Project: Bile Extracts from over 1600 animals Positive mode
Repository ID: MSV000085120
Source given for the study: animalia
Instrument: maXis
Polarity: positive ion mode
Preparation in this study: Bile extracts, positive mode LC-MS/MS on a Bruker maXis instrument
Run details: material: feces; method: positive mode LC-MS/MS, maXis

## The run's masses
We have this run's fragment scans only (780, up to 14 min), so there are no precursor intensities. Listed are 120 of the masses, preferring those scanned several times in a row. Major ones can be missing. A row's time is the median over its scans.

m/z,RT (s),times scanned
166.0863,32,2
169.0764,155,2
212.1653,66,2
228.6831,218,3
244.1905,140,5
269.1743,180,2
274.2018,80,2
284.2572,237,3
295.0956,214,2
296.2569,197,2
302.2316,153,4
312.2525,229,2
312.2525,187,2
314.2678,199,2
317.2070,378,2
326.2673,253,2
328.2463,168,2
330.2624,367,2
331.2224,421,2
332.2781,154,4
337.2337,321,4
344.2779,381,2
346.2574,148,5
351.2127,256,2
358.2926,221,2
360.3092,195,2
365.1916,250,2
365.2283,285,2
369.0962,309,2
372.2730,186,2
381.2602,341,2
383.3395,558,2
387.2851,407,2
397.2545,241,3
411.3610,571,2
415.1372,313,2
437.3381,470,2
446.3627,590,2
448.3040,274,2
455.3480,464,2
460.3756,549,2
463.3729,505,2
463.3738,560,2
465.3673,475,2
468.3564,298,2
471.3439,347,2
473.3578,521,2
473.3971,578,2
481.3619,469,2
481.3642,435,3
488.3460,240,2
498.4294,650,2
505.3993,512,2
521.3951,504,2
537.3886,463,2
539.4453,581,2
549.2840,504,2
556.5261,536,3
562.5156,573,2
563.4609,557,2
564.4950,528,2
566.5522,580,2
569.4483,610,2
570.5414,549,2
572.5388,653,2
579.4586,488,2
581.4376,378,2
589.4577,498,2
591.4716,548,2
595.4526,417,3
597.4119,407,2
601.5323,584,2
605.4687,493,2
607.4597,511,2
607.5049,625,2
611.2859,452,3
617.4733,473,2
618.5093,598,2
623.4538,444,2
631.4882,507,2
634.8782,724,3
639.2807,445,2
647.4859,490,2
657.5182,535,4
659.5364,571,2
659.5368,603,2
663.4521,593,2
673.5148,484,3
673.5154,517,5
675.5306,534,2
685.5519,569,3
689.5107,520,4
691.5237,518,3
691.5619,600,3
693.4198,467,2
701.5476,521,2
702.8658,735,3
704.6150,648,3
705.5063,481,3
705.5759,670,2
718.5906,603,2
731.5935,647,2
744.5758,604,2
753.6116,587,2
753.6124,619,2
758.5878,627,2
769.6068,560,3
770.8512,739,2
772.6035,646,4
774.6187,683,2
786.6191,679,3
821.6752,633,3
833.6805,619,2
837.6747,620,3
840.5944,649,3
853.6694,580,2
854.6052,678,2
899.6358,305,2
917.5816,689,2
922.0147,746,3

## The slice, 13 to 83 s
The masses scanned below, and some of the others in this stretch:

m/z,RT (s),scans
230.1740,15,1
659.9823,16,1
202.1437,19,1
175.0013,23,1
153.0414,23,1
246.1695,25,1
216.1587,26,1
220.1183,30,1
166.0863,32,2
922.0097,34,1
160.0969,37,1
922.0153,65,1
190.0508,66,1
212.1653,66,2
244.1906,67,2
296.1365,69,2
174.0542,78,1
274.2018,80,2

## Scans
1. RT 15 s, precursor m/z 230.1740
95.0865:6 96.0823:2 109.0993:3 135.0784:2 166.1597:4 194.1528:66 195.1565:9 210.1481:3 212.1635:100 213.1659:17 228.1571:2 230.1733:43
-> Assigned product ions: 212.1635 C12H22NO2+, 194.1528 C12H20NO+, 95.0865 C7H11+. C12H24NO3+; most likely C12H23NO3 as [M+H]+. No structure assigned.

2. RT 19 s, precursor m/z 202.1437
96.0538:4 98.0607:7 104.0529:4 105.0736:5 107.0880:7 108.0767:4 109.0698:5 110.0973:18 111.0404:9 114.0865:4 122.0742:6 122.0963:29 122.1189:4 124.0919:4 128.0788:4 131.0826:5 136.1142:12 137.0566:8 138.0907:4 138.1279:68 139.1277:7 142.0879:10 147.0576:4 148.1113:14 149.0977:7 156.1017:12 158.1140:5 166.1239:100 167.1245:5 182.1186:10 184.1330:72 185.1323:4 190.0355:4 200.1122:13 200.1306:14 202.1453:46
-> C10H20NO3+; most likely C10H19NO3 as [M+H]+. No structure assigned.

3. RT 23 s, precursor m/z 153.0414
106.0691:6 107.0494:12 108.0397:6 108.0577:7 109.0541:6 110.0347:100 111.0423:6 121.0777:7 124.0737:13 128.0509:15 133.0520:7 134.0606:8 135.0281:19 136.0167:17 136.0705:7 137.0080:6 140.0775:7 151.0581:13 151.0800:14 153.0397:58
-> C5H5N4O2+; most likely C5H4N4O2 as [M+H]+. No structure assigned.

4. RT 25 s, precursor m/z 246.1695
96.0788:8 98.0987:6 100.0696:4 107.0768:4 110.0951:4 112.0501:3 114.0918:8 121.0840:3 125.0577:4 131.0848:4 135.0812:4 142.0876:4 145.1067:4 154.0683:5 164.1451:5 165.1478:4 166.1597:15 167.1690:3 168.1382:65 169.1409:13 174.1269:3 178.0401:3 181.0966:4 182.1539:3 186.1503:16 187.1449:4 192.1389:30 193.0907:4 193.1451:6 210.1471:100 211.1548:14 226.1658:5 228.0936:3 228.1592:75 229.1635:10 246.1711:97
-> Ion formula probably C12H24NO4+.

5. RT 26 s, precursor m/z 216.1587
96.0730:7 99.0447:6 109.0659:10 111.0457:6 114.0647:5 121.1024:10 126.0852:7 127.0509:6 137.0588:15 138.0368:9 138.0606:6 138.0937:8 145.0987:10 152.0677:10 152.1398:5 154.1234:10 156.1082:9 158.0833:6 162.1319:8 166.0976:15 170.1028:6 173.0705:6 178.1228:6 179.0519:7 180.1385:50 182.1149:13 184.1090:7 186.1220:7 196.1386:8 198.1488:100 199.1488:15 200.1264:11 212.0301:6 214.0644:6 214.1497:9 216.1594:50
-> Precursor loses H2O to 198.1488, 2 H2O to 180.1385. Assigned ions: 200.1264 C10H18NO3+, 198.1488 C11H20NO2+, 180.1385 C11H18NO+. C11H22NO3+; most likely C11H21NO3 as [M+H]+. No structure assigned.

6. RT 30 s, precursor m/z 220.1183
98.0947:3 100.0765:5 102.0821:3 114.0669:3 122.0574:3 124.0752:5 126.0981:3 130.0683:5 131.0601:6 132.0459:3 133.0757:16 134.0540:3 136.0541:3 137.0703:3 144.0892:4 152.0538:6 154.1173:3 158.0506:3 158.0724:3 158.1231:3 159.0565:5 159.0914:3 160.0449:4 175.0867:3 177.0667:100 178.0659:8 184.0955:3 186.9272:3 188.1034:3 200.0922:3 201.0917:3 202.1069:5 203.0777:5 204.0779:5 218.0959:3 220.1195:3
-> Ion formula probably C9H18NO5+. A better scan would help confirm this. Some main peaks are unassigned, so the spectrum may be mixed.

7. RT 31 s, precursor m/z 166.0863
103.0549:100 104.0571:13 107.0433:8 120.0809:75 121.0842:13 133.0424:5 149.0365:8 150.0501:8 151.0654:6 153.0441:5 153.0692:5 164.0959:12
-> Precursor loses CH2O2 to 120.0809. C9H12NO2+; most likely C9H11NO2 as [M+H]+. No structure assigned. A better scan would help confirm this.

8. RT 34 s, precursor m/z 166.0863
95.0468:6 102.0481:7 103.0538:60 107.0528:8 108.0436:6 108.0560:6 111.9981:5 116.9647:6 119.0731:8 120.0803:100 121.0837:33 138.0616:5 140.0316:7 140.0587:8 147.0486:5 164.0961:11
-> Assigned ions: 120.0803 C8H10N+, 108.0436 C6H6NO+, 103.0538 C8H7+. C9H12NO2+; most likely C9H11NO2 as [M+H]+. No structure assigned.

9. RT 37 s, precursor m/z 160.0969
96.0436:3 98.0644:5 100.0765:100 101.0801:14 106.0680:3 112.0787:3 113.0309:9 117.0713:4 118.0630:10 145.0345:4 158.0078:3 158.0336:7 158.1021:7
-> Precursor loses C2H4O2 to 100.0765. Ranked ion formulas (unconfirmed): C7H14NO3+, score 0.39.

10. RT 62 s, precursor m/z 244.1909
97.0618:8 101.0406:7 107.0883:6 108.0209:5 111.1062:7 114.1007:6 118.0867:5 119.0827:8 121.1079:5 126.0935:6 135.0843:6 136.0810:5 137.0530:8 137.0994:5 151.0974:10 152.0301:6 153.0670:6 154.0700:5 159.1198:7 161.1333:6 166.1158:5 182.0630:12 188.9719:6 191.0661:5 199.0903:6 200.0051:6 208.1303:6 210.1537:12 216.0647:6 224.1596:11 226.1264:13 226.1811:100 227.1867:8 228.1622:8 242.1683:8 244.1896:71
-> Precursor loses H2O to 226.1811. Ion formula probably C13H26NO3+.

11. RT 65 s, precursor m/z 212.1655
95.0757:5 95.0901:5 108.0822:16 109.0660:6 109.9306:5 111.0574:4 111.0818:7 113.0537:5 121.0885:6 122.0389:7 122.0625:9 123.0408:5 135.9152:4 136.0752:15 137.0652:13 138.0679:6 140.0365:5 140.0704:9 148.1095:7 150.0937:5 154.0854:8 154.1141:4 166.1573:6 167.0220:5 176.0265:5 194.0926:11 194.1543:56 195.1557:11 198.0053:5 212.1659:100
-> Precursor loses H2O to 194.1543. Fragments: 194.1543 C12H20NO+, 154.0854 C8H12NO2+, 140.0704 C7H10NO2+, 108.0822 C7H10N+. Ion formula probably C12H22NO2+.

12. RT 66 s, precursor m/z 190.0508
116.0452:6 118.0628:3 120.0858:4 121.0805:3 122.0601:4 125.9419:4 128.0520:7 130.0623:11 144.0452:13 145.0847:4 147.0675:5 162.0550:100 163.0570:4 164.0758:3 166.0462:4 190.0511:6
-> Precursor loses CH2O2 to 144.0452. C10H8NO3+; most likely C10H7NO3 as [M+H]+. No structure assigned. A better scan would help confirm this.

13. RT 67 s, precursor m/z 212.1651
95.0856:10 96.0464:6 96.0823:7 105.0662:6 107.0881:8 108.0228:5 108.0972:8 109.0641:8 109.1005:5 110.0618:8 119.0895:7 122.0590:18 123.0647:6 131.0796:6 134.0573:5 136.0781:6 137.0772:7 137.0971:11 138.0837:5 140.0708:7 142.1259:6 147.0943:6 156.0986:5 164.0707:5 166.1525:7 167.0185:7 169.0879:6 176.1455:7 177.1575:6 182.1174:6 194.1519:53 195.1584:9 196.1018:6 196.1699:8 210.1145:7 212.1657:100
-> Precursor loses 2 H2O to 176.1455. Ion formula probably C12H22NO2+.

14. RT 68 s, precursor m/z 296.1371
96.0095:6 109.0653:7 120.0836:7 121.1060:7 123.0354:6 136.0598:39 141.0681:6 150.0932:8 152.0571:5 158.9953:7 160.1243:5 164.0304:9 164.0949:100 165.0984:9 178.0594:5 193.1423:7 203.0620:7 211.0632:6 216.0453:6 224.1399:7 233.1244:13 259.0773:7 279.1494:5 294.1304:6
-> Precursor loses C5H8O4 to 164.0949. Fragments with one fitting formula: 96.0095 C4H2NO2+.

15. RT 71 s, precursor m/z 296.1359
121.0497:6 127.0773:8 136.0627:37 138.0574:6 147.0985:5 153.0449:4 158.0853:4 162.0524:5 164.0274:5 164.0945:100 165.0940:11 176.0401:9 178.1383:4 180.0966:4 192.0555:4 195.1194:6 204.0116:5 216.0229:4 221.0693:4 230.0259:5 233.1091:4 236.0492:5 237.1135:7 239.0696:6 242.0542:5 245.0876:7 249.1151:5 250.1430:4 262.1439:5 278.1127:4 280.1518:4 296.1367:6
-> Precursor loses C5H8O4 to 164.0945. Tentatively n6-ethyladenosine, CCNc1ncnc2c1ncn2C1OC(CO)C(O)C1O or a related isomer (C12H17N5O4, [M+H]+). Likely class: Purine nucleosides.
Structure candidates for C12H17N5O4 [M+H]+, most likely first:
- n6-ethyladenosine, CCNc1ncnc2c1ncn2C1OC(CO)C(O)C1O: 0.23
- N6,N6-Dimethyladenosine, CN(C)c1ncnc2c1ncn2C1OC(CO)C(O)C1O: 0.04
- other: 0.73

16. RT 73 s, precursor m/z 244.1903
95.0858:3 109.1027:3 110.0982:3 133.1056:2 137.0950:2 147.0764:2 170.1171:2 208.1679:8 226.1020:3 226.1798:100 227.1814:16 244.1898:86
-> Precursor loses H2O to 226.1798. Ranked ion formulas (unconfirmed): C13H26NO3+, score 0.92. The first would be C13H25NO3 as [M+H]+. Under C13H26NO3+: peaks explained: 226.1798 C13H24NO2+, 208.1679 C13H22NO+.

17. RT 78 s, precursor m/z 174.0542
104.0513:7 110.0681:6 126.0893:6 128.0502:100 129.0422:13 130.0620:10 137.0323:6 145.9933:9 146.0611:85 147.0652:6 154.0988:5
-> Precursor loses CO to 146.0611, CH2O2 to 128.0502. Ranked ion formulas (unconfirmed): C10H8NO2+, score 0.93. The first would be C10H7NO2 as [M+H]+.

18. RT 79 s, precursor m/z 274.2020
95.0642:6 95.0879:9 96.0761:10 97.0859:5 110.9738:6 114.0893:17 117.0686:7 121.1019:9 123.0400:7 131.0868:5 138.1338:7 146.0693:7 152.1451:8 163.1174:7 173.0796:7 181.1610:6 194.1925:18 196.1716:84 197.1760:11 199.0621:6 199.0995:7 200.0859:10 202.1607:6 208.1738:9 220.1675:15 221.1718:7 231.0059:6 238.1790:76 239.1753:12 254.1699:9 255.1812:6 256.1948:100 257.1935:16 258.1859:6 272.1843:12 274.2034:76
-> Ion formula probably C14H28NO4+. A better scan would help confirm this.

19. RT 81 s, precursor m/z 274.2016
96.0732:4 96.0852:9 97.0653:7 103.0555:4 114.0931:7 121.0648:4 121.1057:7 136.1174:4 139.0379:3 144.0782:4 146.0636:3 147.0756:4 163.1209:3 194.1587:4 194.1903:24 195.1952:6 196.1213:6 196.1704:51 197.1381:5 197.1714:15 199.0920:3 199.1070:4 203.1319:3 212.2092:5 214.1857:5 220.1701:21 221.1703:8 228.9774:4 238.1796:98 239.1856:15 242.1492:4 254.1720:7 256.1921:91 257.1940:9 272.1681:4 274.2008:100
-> Precursor loses H2O to 256.1921, 2 H2O to 238.1796, 3 H2O to 220.1701. Fragment formulas: 256.1921 C14H26NO3+, 238.1796 C14H24NO2+. C14H28NO4+; most likely C14H27NO4 as [M+H]+. No structure assigned.

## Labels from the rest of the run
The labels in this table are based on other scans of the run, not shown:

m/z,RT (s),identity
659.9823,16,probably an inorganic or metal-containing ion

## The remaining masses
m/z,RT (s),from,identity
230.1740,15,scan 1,probably C12H23NO3 [M+H]+
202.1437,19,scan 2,probably C10H19NO3 [M+H]+
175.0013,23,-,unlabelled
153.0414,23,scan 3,probably C5H4N4O2 [M+H]+
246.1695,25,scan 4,tentatively C12H24NO4+
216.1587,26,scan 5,probably C11H21NO3 [M+H]+
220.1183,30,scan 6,tentatively C9H18NO5+ (the spectrum may be mixed)
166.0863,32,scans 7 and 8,probably C9H11NO2 [M+H]+
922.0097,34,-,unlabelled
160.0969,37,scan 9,unlabelled
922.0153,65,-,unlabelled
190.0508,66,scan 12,probably C10H7NO3 [M+H]+
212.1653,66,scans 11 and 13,tentatively C12H22NO2+
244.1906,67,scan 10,tentatively C13H26NO3+
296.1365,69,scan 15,"tentatively n6-ethyladenosine or an isomer, C12H17N5O4 [M+H]+"
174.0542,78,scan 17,unlabelled
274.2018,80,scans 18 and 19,probably C14H27NO4 [M+H]+